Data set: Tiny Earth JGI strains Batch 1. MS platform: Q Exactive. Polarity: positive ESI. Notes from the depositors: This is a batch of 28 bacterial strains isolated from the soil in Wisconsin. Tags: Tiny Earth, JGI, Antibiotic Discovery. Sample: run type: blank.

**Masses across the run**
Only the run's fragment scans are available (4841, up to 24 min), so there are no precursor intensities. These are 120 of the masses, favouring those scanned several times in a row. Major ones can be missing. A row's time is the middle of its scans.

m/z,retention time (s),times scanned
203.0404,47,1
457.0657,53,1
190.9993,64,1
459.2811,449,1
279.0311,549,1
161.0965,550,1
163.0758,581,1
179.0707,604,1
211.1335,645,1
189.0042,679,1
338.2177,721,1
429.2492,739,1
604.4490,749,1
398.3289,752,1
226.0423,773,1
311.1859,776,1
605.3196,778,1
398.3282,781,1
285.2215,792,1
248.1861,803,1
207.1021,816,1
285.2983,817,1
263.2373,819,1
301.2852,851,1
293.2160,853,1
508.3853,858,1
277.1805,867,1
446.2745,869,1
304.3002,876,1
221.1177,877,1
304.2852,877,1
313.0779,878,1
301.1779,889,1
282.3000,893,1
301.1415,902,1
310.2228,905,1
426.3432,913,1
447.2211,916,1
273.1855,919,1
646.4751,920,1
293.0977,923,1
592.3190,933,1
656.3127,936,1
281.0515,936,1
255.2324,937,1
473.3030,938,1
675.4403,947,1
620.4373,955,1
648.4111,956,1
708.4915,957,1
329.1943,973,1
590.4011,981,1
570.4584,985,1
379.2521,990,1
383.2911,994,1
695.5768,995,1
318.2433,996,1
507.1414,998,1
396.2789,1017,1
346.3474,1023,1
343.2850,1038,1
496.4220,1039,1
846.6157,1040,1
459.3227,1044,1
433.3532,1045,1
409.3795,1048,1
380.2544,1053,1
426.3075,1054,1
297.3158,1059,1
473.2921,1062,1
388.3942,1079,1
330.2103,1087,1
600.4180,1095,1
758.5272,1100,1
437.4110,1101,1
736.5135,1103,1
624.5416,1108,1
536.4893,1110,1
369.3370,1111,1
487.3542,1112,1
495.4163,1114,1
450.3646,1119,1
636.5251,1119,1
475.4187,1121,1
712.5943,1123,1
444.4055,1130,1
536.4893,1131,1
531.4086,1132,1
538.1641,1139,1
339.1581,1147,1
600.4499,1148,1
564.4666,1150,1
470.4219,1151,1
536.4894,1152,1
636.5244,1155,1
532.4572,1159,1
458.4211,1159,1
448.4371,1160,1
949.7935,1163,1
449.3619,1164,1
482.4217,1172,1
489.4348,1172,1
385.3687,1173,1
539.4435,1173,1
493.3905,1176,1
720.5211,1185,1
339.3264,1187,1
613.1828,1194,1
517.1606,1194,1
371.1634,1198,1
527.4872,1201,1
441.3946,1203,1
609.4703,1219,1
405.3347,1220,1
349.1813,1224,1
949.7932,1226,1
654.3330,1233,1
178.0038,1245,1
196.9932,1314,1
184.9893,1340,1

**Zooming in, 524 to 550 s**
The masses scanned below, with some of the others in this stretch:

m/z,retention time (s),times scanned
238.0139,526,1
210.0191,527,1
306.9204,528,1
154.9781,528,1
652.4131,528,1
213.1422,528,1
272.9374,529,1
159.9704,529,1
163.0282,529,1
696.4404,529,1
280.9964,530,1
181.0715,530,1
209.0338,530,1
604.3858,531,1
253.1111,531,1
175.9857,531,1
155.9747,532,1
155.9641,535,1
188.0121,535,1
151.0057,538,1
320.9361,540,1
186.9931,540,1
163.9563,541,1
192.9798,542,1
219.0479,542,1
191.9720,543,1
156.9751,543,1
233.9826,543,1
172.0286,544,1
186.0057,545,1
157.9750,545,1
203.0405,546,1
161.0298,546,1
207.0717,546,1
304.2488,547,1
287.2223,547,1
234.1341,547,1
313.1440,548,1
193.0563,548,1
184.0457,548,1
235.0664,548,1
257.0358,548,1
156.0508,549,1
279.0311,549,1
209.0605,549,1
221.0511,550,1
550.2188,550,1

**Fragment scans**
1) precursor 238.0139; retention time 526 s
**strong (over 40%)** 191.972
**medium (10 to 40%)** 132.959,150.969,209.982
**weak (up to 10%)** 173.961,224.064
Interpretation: Reads as inorganic or metal-containing ion. Confidence 0.80.

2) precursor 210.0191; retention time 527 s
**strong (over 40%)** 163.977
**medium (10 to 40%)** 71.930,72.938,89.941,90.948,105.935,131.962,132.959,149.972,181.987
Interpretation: Reads as inorganic or metal-containing ion. Confidence 0.80.

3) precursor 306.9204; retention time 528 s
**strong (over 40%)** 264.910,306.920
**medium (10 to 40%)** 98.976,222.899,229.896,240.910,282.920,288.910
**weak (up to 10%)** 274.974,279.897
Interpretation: Reads as inorganic or metal-containing ion. Confidence 0.80.

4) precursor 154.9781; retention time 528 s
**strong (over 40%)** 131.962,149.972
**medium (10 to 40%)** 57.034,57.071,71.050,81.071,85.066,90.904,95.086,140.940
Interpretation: Not annotated.

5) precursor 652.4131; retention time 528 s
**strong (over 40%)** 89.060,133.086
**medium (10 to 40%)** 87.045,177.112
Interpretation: Likely HO-PEG14-OH, OCCOCCOCCOCCOCCOCCOCCOCCOCCOCCOCCOCCOCCOCCO (C28H58O15, [M+NH4]+). Confidence 0.85.
Possible structures for C28H58O15 [M+NH4]+ (probability): HO-PEG14-OH, OCCOCCOCCOCCOCCOCCOCCOCCOCCOCCOCCOCCOCCOCCO (0.85); something else (0.15)
Assigned peaks: m/z 87.045 C4H7O2+; m/z 89.060 C4H9O2+ (piece *CCOCCO); m/z 133.086 C6H13O3+ (piece *CCOCCOCCO); m/z 177.112 C8H17O4+ (piece *CCOCCOCCOCCO)

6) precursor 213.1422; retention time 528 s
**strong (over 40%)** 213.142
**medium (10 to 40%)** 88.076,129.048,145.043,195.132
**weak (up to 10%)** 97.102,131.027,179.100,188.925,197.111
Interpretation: Mass differences fit H2O to 195.132. Low-mass fragments fit 97.102 C7H13+.

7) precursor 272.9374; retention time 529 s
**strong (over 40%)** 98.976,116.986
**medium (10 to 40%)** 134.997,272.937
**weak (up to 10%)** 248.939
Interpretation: Reads as inorganic or metal-containing ion. Confidence 0.80.

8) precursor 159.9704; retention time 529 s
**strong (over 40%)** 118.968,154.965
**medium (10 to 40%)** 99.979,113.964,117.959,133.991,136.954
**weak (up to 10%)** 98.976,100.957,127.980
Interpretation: Reads as inorganic or metal-containing ion. Confidence 0.80.

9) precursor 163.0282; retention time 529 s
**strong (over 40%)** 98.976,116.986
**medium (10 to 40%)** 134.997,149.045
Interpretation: Reads as inorganic or metal-containing ion. Confidence 0.80.

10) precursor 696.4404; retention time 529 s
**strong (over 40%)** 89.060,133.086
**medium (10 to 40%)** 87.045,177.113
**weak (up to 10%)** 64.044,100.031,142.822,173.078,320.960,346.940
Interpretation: Likely HO-PEG15-OH, OCCOCCOCCOCCOCCOCCOCCOCCOCCOCCOCCOCCOCCOCCOCCO (C30H62O16, [M+NH4]+). Confidence 0.87. Likely class: Organooxygen compounds.
Possible structures for C30H62O16 [M+NH4]+ (probability): HO-PEG15-OH, OCCOCCOCCOCCOCCOCCOCCOCCOCCOCCOCCOCCOCCOCCOCCO (0.87); something else (0.13)
Assigned peaks: m/z 87.045 C4H7O2+; m/z 89.060 C4H9O2+ (piece *CCOCCO); m/z 133.086 C6H13O3+ (piece *CCOCCOCCO); m/z 177.113 C8H17O4+ (piece *CCOCCOCCOCCO)

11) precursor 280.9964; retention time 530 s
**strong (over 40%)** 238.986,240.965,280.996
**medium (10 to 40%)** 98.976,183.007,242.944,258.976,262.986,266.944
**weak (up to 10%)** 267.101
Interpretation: Reads as inorganic or metal-containing ion. Confidence 0.80.

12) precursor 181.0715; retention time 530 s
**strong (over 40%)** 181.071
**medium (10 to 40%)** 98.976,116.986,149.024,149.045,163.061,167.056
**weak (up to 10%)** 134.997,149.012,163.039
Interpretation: Mass differences fit H2O to 163.061, CH4O to 149.045. Low-mass fragments fit 163.061 C6H11O5+, 149.045 C5H9O5+.

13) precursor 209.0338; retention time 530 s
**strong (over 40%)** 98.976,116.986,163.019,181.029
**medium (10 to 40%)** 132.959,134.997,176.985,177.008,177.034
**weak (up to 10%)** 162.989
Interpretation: Probably not a sample metabolite as such: calcium adduct ion, CaC6H12NO3Na+. Confidence 0.73.

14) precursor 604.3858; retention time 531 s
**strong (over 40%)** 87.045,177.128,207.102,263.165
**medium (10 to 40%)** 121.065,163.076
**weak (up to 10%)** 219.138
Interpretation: Likely Cc1cc(CCC(=O)OCCOCCOCCOC(=O)CCc2cc(C)c(O)c(C(C)(C)C)c2)cc(C(C)(C)C)c1O (C34H50O8, [M+NH4]+). Confidence 0.72. Likely class: Benzene and substituted derivatives.
Possible structures for C34H50O8 [M+NH4]+ (probability): Cc1cc(CCC(=O)OCCOCCOCCOC(=O)CCc2cc(C)c(O)c(C(C)(C)C)c2)cc(C(C)(C)C)c1O (0.72); something else (0.28)
Assigned peaks: m/z 87.045 C4H7O2+; m/z 121.065 C8H9O+; m/z 163.076 C10H11O2+; m/z 177.128 C12H17O+ (piece *Cc1cc(C)c(O)c(C(C)(C)C)c1); m/z 207.102 C12H15O3+; m/z 219.138 C14H19O2+ (piece *C(=O)CCc1cc(C)c(O)c(C(C)(C)C)c1); m/z 263.165 C16H23O3+ (piece *CCOC(=O)CCc1cc(C)c(O)c(C(C)(C)C)c1)

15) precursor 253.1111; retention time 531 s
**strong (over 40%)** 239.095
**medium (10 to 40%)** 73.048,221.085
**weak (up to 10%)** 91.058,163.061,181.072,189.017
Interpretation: Mass differences fit CH4O to 221.085. Formula candidates: C10H21O5S+, score 0.56. If right, neutral C10H20O5S, [M+H]+. Under C10H21O5S+: peaks explained: 239.095 C9H19O5S+, 221.085 C9H17O4S+, 163.061 C6H11O5+, 91.058 C4H11S+.

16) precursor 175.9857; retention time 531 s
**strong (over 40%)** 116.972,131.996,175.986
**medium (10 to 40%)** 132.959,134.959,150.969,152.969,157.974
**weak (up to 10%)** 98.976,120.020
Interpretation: Reads as inorganic or metal-containing ion. Confidence 0.80.

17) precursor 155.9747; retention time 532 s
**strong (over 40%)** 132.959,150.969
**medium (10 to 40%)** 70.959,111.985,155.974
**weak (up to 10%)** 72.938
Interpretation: Reads as inorganic or metal-containing ion. Confidence 0.80.

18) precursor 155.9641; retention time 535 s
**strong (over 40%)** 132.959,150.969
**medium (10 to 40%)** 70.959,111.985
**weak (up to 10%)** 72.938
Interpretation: Reads as inorganic or metal-containing ion. Confidence 0.80.

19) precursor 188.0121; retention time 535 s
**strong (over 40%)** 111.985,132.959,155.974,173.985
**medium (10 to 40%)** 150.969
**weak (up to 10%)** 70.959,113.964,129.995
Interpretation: Reads as inorganic or metal-containing ion. Confidence 0.80.

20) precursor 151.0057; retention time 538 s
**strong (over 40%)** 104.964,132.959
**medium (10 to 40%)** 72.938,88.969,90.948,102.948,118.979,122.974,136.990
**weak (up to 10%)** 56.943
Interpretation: Reads as inorganic or metal-containing ion. Confidence 0.80.

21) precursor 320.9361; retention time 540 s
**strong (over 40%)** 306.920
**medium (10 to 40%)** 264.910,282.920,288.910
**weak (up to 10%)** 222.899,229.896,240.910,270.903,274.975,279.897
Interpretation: Reads as inorganic or metal-containing ion. Confidence 0.80.

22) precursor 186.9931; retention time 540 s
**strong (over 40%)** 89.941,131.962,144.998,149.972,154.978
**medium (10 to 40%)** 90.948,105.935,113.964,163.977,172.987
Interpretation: Reads as inorganic or metal-containing ion. Confidence 0.80.

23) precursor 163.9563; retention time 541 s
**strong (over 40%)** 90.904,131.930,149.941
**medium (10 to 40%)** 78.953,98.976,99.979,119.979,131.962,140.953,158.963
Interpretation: Reads as inorganic or metal-containing ion. Confidence 0.80.

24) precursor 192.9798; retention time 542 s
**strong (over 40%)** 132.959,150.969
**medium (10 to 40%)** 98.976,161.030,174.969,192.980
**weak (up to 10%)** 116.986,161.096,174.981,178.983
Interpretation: Probably not a sample metabolite as such: iron adduct ion, FeC4H9O5+. Confidence 0.91.

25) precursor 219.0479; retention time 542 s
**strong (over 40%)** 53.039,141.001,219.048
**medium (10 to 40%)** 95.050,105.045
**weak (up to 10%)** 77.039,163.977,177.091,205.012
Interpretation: [M+H]+ of C12H10O2S; a weak lead is Diphenylsulfone, O=S(=O)(c1ccccc1)c1ccccc1 or something close to it. Confidence 0.60.
Possible structures for C12H10O2S [M+H]+ (probability): Diphenylsulfone, O=S(=O)(c1ccccc1)c1ccccc1 (0.45); something else (0.55)
Assigned peaks: m/z 53.039 C4H5+; m/z 77.039 C6H5+; m/z 95.050 C6H7O+; m/z 141.001 C6H5O2S+ loss of C6H6; m/z 219.048 C12H11O2S+ (precursor)

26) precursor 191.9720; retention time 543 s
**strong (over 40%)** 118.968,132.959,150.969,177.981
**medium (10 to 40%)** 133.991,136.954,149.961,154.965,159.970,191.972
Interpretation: Reads as inorganic or metal-containing ion. Confidence 0.80.

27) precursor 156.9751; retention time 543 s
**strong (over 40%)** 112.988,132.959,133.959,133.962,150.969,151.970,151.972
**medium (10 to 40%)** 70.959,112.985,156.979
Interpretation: Reads as inorganic or metal-containing ion. Confidence 0.80.

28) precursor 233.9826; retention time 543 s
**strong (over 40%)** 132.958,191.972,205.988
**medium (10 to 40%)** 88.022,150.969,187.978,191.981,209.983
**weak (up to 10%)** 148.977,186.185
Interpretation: Reads as inorganic or metal-containing ion. Confidence 0.80.

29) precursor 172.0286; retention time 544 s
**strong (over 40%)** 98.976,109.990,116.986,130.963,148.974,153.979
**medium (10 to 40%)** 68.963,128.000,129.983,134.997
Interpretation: Reads as inorganic or metal-containing ion. Confidence 0.80.

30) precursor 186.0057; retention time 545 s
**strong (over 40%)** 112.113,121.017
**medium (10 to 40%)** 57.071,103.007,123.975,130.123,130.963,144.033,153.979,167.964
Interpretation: Mass differences fit CH4O to 153.979.

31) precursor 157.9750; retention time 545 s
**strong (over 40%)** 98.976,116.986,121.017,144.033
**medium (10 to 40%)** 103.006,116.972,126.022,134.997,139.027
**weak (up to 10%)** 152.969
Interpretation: No confident match or formula.

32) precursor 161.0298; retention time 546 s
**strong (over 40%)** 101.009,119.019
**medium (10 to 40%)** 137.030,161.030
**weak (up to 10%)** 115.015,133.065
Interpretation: Probably not a sample metabolite as such: magnesium adduct ion, MgC4H9O5+. Confidence 0.83.

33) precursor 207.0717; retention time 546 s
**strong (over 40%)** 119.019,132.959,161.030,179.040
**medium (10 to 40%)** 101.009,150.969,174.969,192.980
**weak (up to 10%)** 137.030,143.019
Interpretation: Mass differences fit C2H4 to 179.040, C2H6O to 161.030.

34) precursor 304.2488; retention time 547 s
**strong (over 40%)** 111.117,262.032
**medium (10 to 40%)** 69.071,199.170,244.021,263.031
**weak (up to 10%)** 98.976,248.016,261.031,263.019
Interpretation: [M+NH4]+ of C16H30O4; best candidate, uncertain: 2,2,4-Trimethyl-1,3-pentadienol diisobutyrate, CC(C)C(=O)OCC(C)(C)C(OC(=O)C(C)C)C(C)C. Confidence 0.58.
Possible structures for C16H30O4 [M+NH4]+ (probability): 2,2,4-Trimethyl-1,3-pentadienol diisobutyrate, CC(C)C(=O)OCC(C)(C)C(OC(=O)C(C)C)C(C)C (0.58); 2,4,4-trimethylpentane-1,3-diyl bis(2-methylpropanoate), CC(C)C(=O)OCC(C)C(OC(=O)C(C)C)C(C)(C)C (0.07); CCCC(=O)OC(C(C)C)C(C)(C)COC(=O)C(C)C (0.07); something else (0.28)
Assigned peaks: m/z 69.071 C5H9+; m/z 111.117 C8H15+; m/z 199.170 C12H23O2+

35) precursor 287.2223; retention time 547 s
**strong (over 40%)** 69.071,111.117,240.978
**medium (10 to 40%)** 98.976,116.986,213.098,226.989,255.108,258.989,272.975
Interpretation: [M+H]+ of C16H30O4; best candidate, uncertain: 2,2,4-Trimethyl-1,3-pentadienol diisobutyrate, CC(C)C(=O)OCC(C)(C)C(OC(=O)C(C)C)C(C)C. Some main peaks are unassigned, so the spectrum may be mixed.

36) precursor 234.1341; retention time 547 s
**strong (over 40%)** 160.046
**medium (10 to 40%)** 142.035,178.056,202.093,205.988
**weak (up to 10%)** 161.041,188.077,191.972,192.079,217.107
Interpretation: Best ion formula, uncertain: C10H20NO5+. Some main peaks are unassigned, so the spectrum may be mixed.

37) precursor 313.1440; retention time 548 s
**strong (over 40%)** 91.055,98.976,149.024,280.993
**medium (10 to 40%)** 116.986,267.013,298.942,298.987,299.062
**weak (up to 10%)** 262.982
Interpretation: [M+H]+ of C19H20O4; a weak lead is Benzyl butyl phthalate, CCCCOC(=O)c1ccccc1C(=O)OCc1ccccc1 or something close to it. Some main peaks are unassigned, so the spectrum may be mixed.

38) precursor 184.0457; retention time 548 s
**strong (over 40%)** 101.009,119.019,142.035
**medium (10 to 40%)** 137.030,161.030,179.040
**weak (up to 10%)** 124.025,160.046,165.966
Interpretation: Probably not a sample metabolite as such: magnesium adduct ion, MgC6H10NO4+. Confidence 0.63.

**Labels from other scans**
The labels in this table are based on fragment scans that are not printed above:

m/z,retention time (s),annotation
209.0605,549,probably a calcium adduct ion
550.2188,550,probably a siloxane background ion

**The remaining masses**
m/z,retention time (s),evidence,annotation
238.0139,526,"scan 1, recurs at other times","probably an inorganic or metal-containing ion (perhaps background, or a peak's tail)"
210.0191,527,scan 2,probably an inorganic or metal-containing ion
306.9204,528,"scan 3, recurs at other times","probably an inorganic or metal-containing ion (perhaps background, or a peak's tail)"
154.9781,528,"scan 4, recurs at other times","unknown (perhaps background, or a peak's tail)"
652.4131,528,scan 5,"likely HO-PEG14-OH, C28H58O15 [M+NH4]+, usually a lab contaminant"
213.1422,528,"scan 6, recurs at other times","unknown (perhaps background, or a peak's tail)"
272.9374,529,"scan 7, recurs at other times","probably an inorganic or metal-containing ion (perhaps background, or a peak's tail)"
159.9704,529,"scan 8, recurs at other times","probably an inorganic or metal-containing ion (perhaps background, or a peak's tail)"
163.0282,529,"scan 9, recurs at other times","probably an inorganic or metal-containing ion (perhaps background, or a peak's tail)"
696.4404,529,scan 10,"likely HO-PEG15-OH, C30H62O16 [M+NH4]+, usually a lab contaminant"
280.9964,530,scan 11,probably an inorganic or metal-containing ion
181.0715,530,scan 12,unknown
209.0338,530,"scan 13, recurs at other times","probably a calcium adduct ion (perhaps background, or a peak's tail)"
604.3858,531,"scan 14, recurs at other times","likely Cc1cc(CCC(=O)OCCOCCOCCOC(=O)CCc2cc(C)c(O)c(C(C)(C)C)c2)cc(C(C)(C)C)c1O, C34H50O8 [M+NH4]+, usually a lab contaminant (perhaps background, or a peak's tail)"
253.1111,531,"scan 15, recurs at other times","unknown (perhaps background, or a peak's tail)"
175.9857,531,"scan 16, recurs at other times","probably an inorganic or metal-containing ion (perhaps background, or a peak's tail)"
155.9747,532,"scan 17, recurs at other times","probably an inorganic or metal-containing ion (perhaps background, or a peak's tail)"
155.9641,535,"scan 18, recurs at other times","probably an inorganic or metal-containing ion (perhaps background, or a peak's tail)"
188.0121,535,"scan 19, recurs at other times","probably an inorganic or metal-containing ion (perhaps background, or a peak's tail)"
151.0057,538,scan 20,probably an inorganic or metal-containing ion
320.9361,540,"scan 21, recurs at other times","probably an inorganic or metal-containing ion (perhaps background, or a peak's tail)"
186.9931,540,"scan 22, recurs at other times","probably an inorganic or metal-containing ion (perhaps background, or a peak's tail)"
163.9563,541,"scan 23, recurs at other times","probably an inorganic or metal-containing ion (perhaps background, or a peak's tail)"
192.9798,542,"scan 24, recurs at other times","probably an iron adduct ion (perhaps background, or a peak's tail)"
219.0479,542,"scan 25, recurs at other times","tentatively Diphenylsulfone or an isomer, C12H10O2S [M+H]+, usually a lab contaminant (perhaps background, or a peak's tail)"
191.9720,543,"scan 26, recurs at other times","probably an inorganic or metal-containing ion (perhaps background, or a peak's tail)"
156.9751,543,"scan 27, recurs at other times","probably an inorganic or metal-containing ion (perhaps background, or a peak's tail)"
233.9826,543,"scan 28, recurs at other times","probably an inorganic or metal-containing ion (perhaps background, or a peak's tail)"
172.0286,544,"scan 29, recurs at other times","probably an inorganic or metal-containing ion (perhaps background, or a peak's tail)"
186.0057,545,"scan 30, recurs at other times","unknown (perhaps background, or a peak's tail)"
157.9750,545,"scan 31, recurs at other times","unknown (perhaps background, or a peak's tail)"
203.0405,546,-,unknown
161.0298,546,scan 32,probably a magnesium adduct ion
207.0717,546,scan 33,unknown
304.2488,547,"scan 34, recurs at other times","tentatively 2,2,4-Trimethyl-1,3-pentadienol diisobutyrate, C16H30O4 [M+NH4]+, usually a lab contaminant (perhaps background, or a peak's tail)"
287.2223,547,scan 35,"tentatively 2,2,4-Trimethyl-1,3-pentadienol diisobutyrate, C16H30O4 [M+H]+ (the spectrum may be mixed), usually a lab contaminant"
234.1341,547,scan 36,tentatively C10H20NO5+ (the spectrum may be mixed)
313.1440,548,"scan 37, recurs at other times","tentatively Benzyl butyl phthalate or an isomer, C19H20O4 [M+H]+ (the spectrum may be mixed), usually a lab contaminant (perhaps background, or a peak's tail)"
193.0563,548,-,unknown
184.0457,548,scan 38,probably a magnesium adduct ion
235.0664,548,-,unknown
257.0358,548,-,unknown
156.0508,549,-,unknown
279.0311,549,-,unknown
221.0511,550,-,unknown